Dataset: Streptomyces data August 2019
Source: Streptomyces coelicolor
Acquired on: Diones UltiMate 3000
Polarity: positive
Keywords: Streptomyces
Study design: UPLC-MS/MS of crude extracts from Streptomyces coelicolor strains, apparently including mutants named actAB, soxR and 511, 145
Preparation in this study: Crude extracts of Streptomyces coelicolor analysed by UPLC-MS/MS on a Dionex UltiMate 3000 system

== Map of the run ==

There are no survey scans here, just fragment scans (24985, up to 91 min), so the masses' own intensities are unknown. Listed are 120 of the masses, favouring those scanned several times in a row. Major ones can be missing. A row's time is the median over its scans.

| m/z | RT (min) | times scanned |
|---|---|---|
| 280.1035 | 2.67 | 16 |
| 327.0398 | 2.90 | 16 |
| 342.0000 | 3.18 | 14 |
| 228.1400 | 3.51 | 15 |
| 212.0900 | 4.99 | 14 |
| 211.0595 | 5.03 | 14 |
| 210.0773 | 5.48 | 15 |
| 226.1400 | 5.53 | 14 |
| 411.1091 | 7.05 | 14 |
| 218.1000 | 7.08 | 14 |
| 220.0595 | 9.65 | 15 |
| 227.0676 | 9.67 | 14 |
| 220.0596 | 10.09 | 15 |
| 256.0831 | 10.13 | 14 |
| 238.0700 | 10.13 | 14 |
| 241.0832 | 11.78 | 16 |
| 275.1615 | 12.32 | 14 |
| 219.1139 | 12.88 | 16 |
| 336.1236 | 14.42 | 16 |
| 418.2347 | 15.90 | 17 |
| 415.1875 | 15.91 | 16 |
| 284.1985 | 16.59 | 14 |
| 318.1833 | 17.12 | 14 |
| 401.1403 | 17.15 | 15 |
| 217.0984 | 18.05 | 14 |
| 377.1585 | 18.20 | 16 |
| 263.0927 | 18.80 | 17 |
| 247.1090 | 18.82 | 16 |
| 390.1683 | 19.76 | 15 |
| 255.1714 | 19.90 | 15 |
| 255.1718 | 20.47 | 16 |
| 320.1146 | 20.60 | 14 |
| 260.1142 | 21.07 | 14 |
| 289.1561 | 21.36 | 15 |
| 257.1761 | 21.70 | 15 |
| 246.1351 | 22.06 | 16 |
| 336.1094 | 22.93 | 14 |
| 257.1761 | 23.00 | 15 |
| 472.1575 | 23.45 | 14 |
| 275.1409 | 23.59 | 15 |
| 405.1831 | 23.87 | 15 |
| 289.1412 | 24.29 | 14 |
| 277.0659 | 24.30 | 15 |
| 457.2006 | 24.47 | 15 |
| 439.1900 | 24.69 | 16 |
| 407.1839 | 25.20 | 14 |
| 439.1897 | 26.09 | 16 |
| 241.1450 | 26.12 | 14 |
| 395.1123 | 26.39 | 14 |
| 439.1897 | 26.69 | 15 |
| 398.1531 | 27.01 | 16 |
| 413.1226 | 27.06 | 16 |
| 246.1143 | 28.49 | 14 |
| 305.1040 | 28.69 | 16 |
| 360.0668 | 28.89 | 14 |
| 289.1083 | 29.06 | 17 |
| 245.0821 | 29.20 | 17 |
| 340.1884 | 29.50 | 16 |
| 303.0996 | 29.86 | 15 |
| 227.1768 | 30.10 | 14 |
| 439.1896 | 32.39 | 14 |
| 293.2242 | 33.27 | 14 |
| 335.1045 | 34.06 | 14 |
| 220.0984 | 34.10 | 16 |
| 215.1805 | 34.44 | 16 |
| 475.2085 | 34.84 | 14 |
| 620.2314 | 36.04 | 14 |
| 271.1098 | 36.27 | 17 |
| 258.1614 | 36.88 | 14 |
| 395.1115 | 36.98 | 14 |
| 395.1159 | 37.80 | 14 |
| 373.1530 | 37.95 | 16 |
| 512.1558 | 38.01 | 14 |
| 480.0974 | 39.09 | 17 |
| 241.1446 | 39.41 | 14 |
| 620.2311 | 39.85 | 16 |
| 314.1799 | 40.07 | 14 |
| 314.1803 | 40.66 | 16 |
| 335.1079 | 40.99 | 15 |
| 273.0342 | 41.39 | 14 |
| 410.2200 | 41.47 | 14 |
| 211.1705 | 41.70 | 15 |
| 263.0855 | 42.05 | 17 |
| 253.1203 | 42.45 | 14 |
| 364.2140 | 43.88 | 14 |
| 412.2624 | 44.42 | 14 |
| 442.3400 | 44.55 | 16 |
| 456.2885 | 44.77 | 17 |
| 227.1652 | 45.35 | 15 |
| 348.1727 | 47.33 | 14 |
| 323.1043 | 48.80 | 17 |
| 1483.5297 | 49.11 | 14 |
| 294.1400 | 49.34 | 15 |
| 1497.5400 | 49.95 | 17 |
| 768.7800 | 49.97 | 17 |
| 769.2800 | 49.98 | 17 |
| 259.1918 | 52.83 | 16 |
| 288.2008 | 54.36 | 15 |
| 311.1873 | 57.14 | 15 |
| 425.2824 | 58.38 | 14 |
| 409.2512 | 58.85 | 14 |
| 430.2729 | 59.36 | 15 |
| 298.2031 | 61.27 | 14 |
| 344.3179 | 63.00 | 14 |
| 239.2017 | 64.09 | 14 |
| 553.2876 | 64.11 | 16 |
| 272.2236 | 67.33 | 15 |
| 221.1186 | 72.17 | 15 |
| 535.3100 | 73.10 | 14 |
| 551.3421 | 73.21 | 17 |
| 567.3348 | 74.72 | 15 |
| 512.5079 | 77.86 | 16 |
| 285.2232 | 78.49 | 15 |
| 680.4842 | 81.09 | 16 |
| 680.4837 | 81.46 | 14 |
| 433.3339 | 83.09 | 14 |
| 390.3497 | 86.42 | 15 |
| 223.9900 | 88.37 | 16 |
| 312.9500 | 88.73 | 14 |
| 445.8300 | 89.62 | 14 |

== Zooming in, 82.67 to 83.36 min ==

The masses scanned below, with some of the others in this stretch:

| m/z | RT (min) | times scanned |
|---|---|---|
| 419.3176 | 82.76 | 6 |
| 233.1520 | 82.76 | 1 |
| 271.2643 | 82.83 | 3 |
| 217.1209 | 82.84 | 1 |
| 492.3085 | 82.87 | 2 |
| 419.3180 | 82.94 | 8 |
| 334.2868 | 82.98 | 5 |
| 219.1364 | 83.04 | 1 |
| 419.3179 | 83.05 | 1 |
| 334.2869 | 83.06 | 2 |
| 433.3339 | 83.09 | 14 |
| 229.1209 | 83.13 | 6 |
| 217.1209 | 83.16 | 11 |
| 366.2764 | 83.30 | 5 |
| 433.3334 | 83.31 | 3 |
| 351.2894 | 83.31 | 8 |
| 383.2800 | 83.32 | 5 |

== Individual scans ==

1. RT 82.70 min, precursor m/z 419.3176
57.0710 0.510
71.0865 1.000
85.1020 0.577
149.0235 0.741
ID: Ranked ion formulas (unconfirmed): C26H43O4+, score 0.74. The first would be C26H42O4 as [M+H]+. Under C26H43O4+: assigned ions: 149.0235 C8H5O3+, 85.1020 C6H13+, 71.0865 C5H11+, 57.0710 C4H9+. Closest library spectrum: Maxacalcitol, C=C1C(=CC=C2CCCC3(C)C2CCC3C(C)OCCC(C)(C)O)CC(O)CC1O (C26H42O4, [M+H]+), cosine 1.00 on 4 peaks; too weak to name it.

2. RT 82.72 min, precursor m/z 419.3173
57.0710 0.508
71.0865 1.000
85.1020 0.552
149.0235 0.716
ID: Ranked ion formulas (unconfirmed): C26H43O4+, score 0.89. The first would be C26H42O4 as [M+H]+. Under C26H43O4+: fragment formulas: 149.0235 C8H5O3+, 85.1020 C6H13+, 71.0865 C5H11+, 57.0710 C4H9+. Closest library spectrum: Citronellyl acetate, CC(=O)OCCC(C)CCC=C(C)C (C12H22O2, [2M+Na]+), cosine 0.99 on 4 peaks; too weak to name it. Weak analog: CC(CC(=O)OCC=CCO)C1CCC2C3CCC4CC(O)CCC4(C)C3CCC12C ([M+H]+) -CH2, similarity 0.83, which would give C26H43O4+.

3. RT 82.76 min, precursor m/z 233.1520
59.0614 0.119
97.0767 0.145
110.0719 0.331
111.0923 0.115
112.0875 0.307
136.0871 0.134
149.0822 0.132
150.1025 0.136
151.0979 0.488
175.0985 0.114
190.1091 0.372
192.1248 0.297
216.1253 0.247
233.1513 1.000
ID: Ion formula C11H17N6+; adduct and structure open. This ion alone may not settle the call.
Peaks:
59.0614: C2H7N2+
97.0767: C5H9N2+
110.0719: C5H8N3+
111.0923: C6H11N2+
112.0875: C5H10N3+
136.0871: C7H10N3+ (loss of C4H7N3)
149.0822: C7H9N4+ (loss of C4H8N2)
150.1025: C8H12N3+ (loss of C3H5N3)
151.0979: C7H11N4+ (loss of C4H6N2)
175.0985: C9H11N4+ (loss of C2H6N2)
190.1091: C9H12N5+ (loss of C2H5N)
192.1248: C9H14N5+ (loss of C2H3N)
216.1253: C11H14N5+ (loss of NH3)
233.1513: C11H17N6+ precursor

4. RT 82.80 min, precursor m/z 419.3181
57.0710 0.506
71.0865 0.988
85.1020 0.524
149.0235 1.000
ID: Ranked ion formulas (unconfirmed): C26H43O4+, score 0.75. The first would be C26H42O4 as [M+H]+. Under C26H43O4+: fragments: 149.0235 C8H5O3+, 85.1020 C6H13+, 71.0865 C5H11+, 57.0710 C4H9+. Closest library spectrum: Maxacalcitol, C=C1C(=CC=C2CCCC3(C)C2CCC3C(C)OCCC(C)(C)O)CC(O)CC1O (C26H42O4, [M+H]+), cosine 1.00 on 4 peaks; too weak to name it.

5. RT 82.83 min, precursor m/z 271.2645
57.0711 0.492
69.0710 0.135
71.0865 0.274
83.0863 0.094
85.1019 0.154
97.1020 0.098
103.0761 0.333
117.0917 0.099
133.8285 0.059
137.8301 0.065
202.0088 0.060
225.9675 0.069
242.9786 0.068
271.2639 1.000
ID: Ion C17H35O2+, likely [M+H]+ of C17H34O2; structure open. Class: Fatty Acyls. A better scan would help confirm this.
Ranked candidates for C17H34O2 [M+H]+:
Methyl hexadecanoate, CCCCCCCCCCCCCCCC(=O)OC: 0.34
something else: 0.66
Peaks:
69.0710: C5H9+
71.0865: C5H11+
83.0863: C6H11+
85.1019: C6H13+
97.1020: C7H13+
103.0761: C5H11O2+
117.0917: C6H13O2+
271.2639: C17H35O2+ precursor

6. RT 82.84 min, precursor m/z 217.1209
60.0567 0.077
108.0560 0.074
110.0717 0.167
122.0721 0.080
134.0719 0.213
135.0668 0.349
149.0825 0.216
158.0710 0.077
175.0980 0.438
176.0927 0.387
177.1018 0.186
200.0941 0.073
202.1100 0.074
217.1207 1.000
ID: Tentative composition C10H13N6+.
Peaks:
108.0560: C5H6N3+
110.0717: C5H8N3+
122.0721: C6H8N3+ (loss of C4H5N3)
134.0719: C7H8N3+ (loss of C3H5N3)
135.0668: C6H7N4+ (loss of C4H6N2)
149.0825: C7H9N4+ (loss of C3H4N2)
158.0710: C9H8N3+ (loss of CH5N3)
175.0980: C9H11N4+ (loss of CH2N2)
176.0927: C8H10N5+ (loss of C2H3N)
177.1018: C8H11N5+•
200.0941: C10H10N5+ (loss of NH3)
217.1207: C10H13N6+ precursor

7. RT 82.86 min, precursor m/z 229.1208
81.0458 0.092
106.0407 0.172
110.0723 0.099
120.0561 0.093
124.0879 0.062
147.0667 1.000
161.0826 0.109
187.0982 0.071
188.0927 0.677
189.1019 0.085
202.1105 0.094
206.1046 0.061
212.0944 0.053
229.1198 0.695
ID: Tentative composition C11H13N6+.
Peaks:
81.0458: C4H5N2+
106.0407: C5H4N3+
110.0723: C5H8N3+
120.0561: C6H6N3+
124.0879: C6H10N3+
147.0667: C7H7N4+ (loss of C4H6N2)
161.0826: C8H9N4+ (loss of C3H4N2)
187.0982: C10H11N4+ (loss of CH2N2)
188.0927: C9H10N5+ (loss of C2H3N)
212.0944: C11H10N5+ (loss of NH3)
229.1198: C11H13N6+ precursor

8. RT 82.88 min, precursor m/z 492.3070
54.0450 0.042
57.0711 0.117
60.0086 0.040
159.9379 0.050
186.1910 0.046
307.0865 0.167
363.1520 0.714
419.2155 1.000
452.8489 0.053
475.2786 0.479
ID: Neutral losses: NH3 to 475.2786. Ranked ion formulas (unconfirmed): C24H43N3NaO6+, score 0.31.

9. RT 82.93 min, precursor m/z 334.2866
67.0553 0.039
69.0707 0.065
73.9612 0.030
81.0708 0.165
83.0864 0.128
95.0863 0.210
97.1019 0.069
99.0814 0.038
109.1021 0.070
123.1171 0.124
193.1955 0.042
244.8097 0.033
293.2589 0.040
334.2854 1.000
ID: Tentative composition C20H36N3O+.
Ranked candidates for C20H35N3O [M+H]+:
CC(=O)CCCCCCCCCCCCN(CCC#N)CCC#N (in silico): 0.11
something else: 0.89
Peaks:
67.0553: C5H7+
69.0707: C5H9+
81.0708: C6H9+
83.0864: C6H11+
95.0863: C7H11+
97.1019: C7H13+
99.0814: C6H11O+
109.1021: C8H13+
123.1171: C9H15+
193.1955: C14H25+
293.2589: C18H33N2O+ (loss of C2H3N)
334.2854: C20H36N3O+ precursor

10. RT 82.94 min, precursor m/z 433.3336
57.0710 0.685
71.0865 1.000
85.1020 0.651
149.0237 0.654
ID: Ion C27H45O4+, likely [M+H]+ of C27H44O4; structure open.
Ranked candidates for C27H44O4 [M+H]+:
CC(C)CCCCCCCOC(=O)c1ccccc1C(=O)OCCCCCCC(C)C: 0.14
2-O-decyl 1-O-nonyl benzene-1,2-dicarboxylate, CCCCCCCCCCOC(=O)c1ccccc1C(=O)OCCCCCCCCC: 0.09
something else: 0.77
Peaks:
57.0710: C4H9+
71.0865: C5H11+
85.1020: C6H13+
149.0237: C8H5O3+

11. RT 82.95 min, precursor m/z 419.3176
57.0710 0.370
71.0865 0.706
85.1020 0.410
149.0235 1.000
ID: Ranked ion formulas (unconfirmed): C26H43O4+, score 0.75. The first would be C26H42O4 as [M+H]+. Under C26H43O4+: fragments: 149.0235 C8H5O3+, 85.1020 C6H13+, 71.0865 C5H11+, 57.0710 C4H9+. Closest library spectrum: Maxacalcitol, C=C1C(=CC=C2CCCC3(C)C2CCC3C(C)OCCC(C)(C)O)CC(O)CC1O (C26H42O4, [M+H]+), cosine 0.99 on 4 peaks; too weak to name it.

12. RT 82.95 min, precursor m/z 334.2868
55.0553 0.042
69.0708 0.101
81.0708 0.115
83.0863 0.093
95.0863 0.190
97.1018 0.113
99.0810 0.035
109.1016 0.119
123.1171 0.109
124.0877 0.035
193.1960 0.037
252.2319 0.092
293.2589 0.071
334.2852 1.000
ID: Tentative composition C20H36N3O+.
Peaks:
55.0553: C4H7+
69.0708: C5H9+
81.0708: C6H9+
83.0863: C6H11+
95.0863: C7H11+
97.1018: C7H13+
99.0810: C6H11O+
109.1016: C8H13+
123.1171: C9H15+
124.0877: C6H10N3+
193.1960: C14H25+
252.2319: C16H30NO+ (loss of C4H6N2)
293.2589: C18H33N2O+ (loss of C2H3N)
334.2852: C20H36N3O+ precursor

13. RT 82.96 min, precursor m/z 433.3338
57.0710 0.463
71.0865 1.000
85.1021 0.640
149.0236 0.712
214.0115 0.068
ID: Ion C27H45O4+, likely [M+H]+ of C27H44O4; structure open. Class: Benzene and substituted derivatives.
Ranked candidates for C27H44O4 [M+H]+:
CC(C)CCCCCCCOC(=O)c1ccccc1C(=O)OCCCCCCC(C)C: 0.14
2-O-decyl 1-O-nonyl benzene-1,2-dicarboxylate, CCCCCCCCCCOC(=O)c1ccccc1C(=O)OCCCCCCCCC: 0.09
something else: 0.77
Peaks:
57.0710: C4H9+
71.0865: C5H11+
85.1021: C6H13+
149.0236: C8H5O3+

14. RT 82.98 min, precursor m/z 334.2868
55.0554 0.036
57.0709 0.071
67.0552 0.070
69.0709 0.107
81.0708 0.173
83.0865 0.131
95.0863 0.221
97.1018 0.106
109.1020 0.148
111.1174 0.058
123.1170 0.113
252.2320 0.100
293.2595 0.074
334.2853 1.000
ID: Tentative composition C20H36N3O+.
Peaks:
57.0709: C4H9+
67.0552: C5H7+
69.0709: C5H9+
81.0708: C6H9+
83.0865: C6H11+
95.0863: C7H11+
97.1018: C7H13+
109.1020: C8H13+
111.1174: C8H15+
123.1170: C9H15+
252.2320: C16H30NO+ (loss of C4H6N2)
293.2595: C18H33N2O+ (loss of C2H3N)
334.2853: C20H36N3O+ precursor

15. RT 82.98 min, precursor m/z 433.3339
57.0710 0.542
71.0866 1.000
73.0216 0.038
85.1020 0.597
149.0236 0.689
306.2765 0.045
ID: Ion C27H45O4+, likely [M+H]+ of C27H44O4; structure open. Class: Benzene and substituted derivatives.
Ranked candidates for C27H44O4 [M+H]+:
CC(C)CCCCCCCOC(=O)c1ccccc1C(=O)OCCCCCCC(C)C: 0.14
2-O-decyl 1-O-nonyl benzene-1,2-dicarboxylate, CCCCCCCCCCOC(=O)c1ccccc1C(=O)OCCCCCCCCC: 0.09
something else: 0.77
Peaks:
57.0710: C4H9+
71.0866: C5H11+
85.1020: C6H13+
149.0236: C8H5O3+

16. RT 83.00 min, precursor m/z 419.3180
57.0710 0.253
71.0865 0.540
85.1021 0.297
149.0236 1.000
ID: Ranked ion formulas (unconfirmed): C26H43O4+, score 0.82. The first would be C26H42O4 as [M+H]+. Under C26H43O4+: peaks explained: 149.0236 C8H5O3+, 85.1021 C6H13+, 71.0865 C5H11+, 57.0710 C4H9+. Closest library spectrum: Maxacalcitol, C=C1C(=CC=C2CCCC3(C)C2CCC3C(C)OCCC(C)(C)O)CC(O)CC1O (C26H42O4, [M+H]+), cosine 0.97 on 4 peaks; too weak to name it.

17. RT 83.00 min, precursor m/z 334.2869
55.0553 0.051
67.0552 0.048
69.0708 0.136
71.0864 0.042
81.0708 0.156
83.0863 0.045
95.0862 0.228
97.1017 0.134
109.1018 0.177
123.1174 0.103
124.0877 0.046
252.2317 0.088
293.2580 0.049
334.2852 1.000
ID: Tentative composition C20H36N3O+.
Ranked candidates for C20H35N3O [M+H]+:
CC(=O)CCCCCCCCCCCCN(CCC#N)CCC#N (in silico): 0.11
something else: 0.89
Peaks:
55.0553: C4H7+
67.0552: C5H7+
69.0708: C5H9+
71.0864: C5H11+
81.0708: C6H9+
83.0863: C6H11+
95.0862: C7H11+
97.1017: C7H13+
109.1018: C8H13+
123.1174: C9H15+
124.0877: C6H10N3+
252.2317: C16H30NO+ (loss of C4H6N2)
293.2580: C18H33N2O+ (loss of C2H3N)
334.2852: C20H36N3O+ precursor

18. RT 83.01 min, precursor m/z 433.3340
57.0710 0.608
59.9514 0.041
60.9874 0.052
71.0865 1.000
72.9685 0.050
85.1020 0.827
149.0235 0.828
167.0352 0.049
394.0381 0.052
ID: Ion C27H45O4+, likely [M+H]+ of C27H44O4; structure open. Class: Benzene and substituted derivatives.
Ranked candidates for C27H44O4 [M+H]+:
CC(C)CCCCCCCOC(=O)c1ccccc1C(=O)OCCCCCCC(C)C: 0.14
2-O-decyl 1-O-nonyl benzene-1,2-dicarboxylate, CCCCCCCCCCOC(=O)c1ccccc1C(=O)OCCCCCCCCC: 0.09
something else: 0.77
Peaks:
57.0710: C4H9+
71.0865: C5H11+
85.1020: C6H13+
149.0235: C8H5O3+
167.0352: C8H7O4+

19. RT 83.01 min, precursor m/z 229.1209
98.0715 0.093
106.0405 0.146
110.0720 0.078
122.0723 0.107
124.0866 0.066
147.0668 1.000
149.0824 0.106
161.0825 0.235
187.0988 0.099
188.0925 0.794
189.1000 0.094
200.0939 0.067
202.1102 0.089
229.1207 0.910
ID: Tentative composition C11H13N6+.
Peaks:
98.0715: C4H8N3+
106.0405: C5H4N3+
110.0720: C5H8N3+
122.0723: C6H8N3+
124.0866: C6H10N3+
147.0668: C7H7N4+ (loss of C4H6N2)
149.0824: C7H9N4+ (loss of C4H4N2)
161.0825: C8H9N4+ (loss of C3H4N2)
187.0988: C10H11N4+ (loss of CH2N2)
188.0925: C9H10N5+ (loss of C2H3N)
200.0939: C10H10N5+ (loss of CH3N)
202.1102: C10H12N5+ (loss of HCN)
229.1207: C11H13N6+ precursor

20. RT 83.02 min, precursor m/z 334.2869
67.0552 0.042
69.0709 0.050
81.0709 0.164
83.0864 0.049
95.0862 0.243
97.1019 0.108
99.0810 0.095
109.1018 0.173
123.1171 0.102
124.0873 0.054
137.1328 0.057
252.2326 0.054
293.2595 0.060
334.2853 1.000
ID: Tentative composition C20H36N3O+.
Ranked candidates for C20H35N3O [M+H]+:
CC(=O)CCCCCCCCCCCCN(CCC#N)CCC#N (in silico): 0.11
something else: 0.89
Peaks:
67.0552: C5H7+
69.0709: C5H9+
81.0709: C6H9+
83.0864: C6H11+
95.0862: C7H11+
97.1019: C7H13+
99.0810: C6H11O+
109.1018: C8H13+
123.1171: C9H15+
124.0873: C6H10N3+
137.1328: C10H17+
252.2326: C16H30NO+ (loss of C4H6N2)
293.2595: C18H33N2O+ (loss of C2H3N)
334.2853: C20H36N3O+ precursor

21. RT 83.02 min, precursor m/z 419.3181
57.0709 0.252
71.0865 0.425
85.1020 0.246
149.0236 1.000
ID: Ranked ion formulas (unconfirmed): C26H43O4+, score 0.89. The first would be C26H42O4 as [M+H]+. Under C26H43O4+: assigned ions: 149.0236 C8H5O3+, 85.1020 C6H13+, 71.0865 C5H11+, 57.0709 C4H9+. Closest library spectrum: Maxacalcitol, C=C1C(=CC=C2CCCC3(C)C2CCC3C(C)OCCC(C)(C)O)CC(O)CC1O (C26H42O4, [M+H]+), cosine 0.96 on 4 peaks; too weak to name it.

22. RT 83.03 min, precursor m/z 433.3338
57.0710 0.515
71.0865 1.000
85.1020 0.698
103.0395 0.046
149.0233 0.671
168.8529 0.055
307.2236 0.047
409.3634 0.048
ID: Ion C27H45O4+, likely [M+H]+ of C27H44O4; structure open. Class: Benzene and substituted derivatives.
Ranked candidates for C27H44O4 [M+H]+:
CC(C)CCCCCCCOC(=O)c1ccccc1C(=O)OCCCCCCC(C)C: 0.14
2-O-decyl 1-O-nonyl benzene-1,2-dicarboxylate, CCCCCCCCCCOC(=O)c1ccccc1C(=O)OCCCCCCCCC: 0.09
something else: 0.77
Peaks:
57.0710: C4H9+
71.0865: C5H11+
85.1020: C6H13+
103.0395: C4H7O3+
149.0233: C8H5O3+

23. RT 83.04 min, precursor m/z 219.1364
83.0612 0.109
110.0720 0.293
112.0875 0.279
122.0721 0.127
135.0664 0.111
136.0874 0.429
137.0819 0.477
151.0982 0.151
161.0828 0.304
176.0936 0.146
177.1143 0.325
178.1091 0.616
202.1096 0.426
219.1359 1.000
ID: Tentative composition C10H15N6+.
Peaks:
83.0612: C4H7N2+
110.0720: C5H8N3+
112.0875: C5H10N3+
122.0721: C6H8N3+ (loss of C4H7N3)
135.0664: C6H7N4+ (loss of C4H8N2)
136.0874: C7H10N3+ (loss of C3H5N3)
137.0819: C6H9N4+ (loss of C4H6N2)
151.0982: C7H11N4+ (loss of C3H4N2)
161.0828: C8H9N4+ (loss of C2H6N2)
176.0936: C8H10N5+ (loss of C2H5N)
178.1091: C8H12N5+ (loss of C2H3N)
202.1096: C10H12N5+ (loss of NH3)
219.1359: C10H15N6+ precursor

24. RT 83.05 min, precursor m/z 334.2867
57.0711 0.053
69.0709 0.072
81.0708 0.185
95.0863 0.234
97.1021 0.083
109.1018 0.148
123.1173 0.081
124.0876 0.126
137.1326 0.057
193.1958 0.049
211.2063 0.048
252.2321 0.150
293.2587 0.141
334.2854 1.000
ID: Tentative composition C20H36N3O+.
Peaks:
69.0709: C5H9+
81.0708: C6H9+
95.0863: C7H11+
97.1021: C7H13+
109.1018: C8H13+
123.1173: C9H15+
124.0876: C6H10N3+
137.1326: C10H17+
193.1958: C14H25+
211.2063: C14H27O+
252.2321: C16H30NO+ (loss of C4H6N2)
293.2587: C18H33N2O+ (loss of C2H3N)
334.2854: C20H36N3O+ precursor

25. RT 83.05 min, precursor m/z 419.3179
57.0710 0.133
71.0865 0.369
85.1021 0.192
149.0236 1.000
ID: Ranked ion formulas (unconfirmed): C26H43O4+, score 0.79. The first would be C26H42O4 as [M+H]+. Under C26H43O4+: peaks explained: 149.0236 C8H5O3+, 85.1021 C6H13+, 71.0865 C5H11+, 57.0710 C4H9+. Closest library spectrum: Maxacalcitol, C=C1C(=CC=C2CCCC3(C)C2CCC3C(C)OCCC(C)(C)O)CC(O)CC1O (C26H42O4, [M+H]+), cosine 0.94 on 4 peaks; too weak to name it.

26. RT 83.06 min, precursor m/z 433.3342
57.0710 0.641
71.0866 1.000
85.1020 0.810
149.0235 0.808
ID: Ion C27H45O4+, likely [M+H]+ of C27H44O4; structure open. Class: Benzene and substituted derivatives.
Ranked candidates for C27H44O4 [M+H]+:
CC(C)CCCCCCCOC(=O)c1ccccc1C(=O)OCCCCCCC(C)C: 0.14
2-O-decyl 1-O-nonyl benzene-1,2-dicarboxylate, CCCCCCCCCCOC(=O)c1ccccc1C(=O)OCCCCCCCCC: 0.09
something else: 0.77
Peaks:
57.0710: C4H9+
71.0866: C5H11+
85.1020: C6H13+
149.0235: C8H5O3+

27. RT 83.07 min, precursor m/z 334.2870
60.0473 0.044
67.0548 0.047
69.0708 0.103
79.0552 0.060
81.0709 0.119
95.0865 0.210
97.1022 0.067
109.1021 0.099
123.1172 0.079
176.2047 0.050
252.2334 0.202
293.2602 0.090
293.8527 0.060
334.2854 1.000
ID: Tentative composition C20H36N3O+.
Peaks:
67.0548: C5H7+
69.0708: C5H9+
79.0552: C6H7+
81.0709: C6H9+
95.0865: C7H11+
97.1022: C7H13+
109.1021: C8H13+
123.1172: C9H15+
252.2334: C16H30NO+ (loss of C4H6N2)
293.2602: C18H33N2O+ (loss of C2H3N)
334.2854: C20H36N3O+ precursor

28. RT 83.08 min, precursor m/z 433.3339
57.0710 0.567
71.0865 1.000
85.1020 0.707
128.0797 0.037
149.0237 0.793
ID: Ion C27H45O4+, likely [M+H]+ of C27H44O4; structure open. Class: Benzene and substituted derivatives.
Ranked candidates for C27H44O4 [M+H]+:
CC(C)CCCCCCCOC(=O)c1ccccc1C(=O)OCCCCCCC(C)C: 0.14
2-O-decyl 1-O-nonyl benzene-1,2-dicarboxylate, CCCCCCCCCCOC(=O)c1ccccc1C(=O)OCCCCCCCCC: 0.09
something else: 0.77
Peaks:
57.0710: C4H9+
71.0865: C5H11+
85.1020: C6H13+
149.0237: C8H5O3+

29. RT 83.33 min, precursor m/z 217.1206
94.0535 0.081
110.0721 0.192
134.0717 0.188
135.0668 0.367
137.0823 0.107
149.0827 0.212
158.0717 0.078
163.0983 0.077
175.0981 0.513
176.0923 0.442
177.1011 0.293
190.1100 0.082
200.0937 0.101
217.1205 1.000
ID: Ion formula C10H13N6+; adduct and structure open.
Peaks:
94.0535: C5H6N2+•
110.0721: C5H8N3+
134.0717: C7H8N3+ (loss of C3H5N3)
135.0668: C6H7N4+ (loss of C4H6N2)
137.0823: C6H9N4+ (loss of C4H4N2)
149.0827: C7H9N4+ (loss of C3H4N2)
158.0717: C9H8N3+ (loss of CH5N3)
163.0983: C8H11N4+ (loss of C2H2N2)
175.0981: C9H11N4+ (loss of CH2N2)
177.1011: C8H11N5+•
190.1100: C9H12N5+ (loss of HCN)
200.0937: C10H10N5+ (loss of NH3)
217.1205: C10H13N6+ precursor

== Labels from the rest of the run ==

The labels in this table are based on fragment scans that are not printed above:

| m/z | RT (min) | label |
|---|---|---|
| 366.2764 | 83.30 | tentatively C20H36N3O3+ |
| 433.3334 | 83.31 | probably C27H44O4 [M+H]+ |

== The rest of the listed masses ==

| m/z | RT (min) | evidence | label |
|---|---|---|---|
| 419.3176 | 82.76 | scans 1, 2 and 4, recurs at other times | unlabelled (perhaps background, or a peak's tail) |
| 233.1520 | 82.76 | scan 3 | probably C11H17N6+ |
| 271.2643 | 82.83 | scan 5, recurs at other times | probably C17H34O2 [M+H]+ (perhaps background, or a peak's tail) |
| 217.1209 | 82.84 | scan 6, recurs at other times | tentatively C10H13N6+ (perhaps background, or a peak's tail) |
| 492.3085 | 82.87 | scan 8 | unlabelled |
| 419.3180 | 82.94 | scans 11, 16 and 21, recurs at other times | unlabelled (perhaps background, or a peak's tail) |
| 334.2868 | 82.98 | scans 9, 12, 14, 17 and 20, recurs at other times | tentatively C20H36N3O+ (perhaps background, or a peak's tail) |
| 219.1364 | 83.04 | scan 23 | tentatively C10H15N6+ |
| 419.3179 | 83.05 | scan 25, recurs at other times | unlabelled (perhaps background, or a peak's tail) |
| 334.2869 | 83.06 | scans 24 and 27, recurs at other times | tentatively C20H36N3O+ (perhaps background, or a peak's tail) |
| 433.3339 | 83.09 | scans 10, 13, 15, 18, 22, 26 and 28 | probably C27H44O4 [M+H]+ |
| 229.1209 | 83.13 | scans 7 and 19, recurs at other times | tentatively C11H13N6+ (perhaps background, or a peak's tail) |
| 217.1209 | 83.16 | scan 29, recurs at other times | C10H13N6+ (perhaps background, or a peak's tail) |
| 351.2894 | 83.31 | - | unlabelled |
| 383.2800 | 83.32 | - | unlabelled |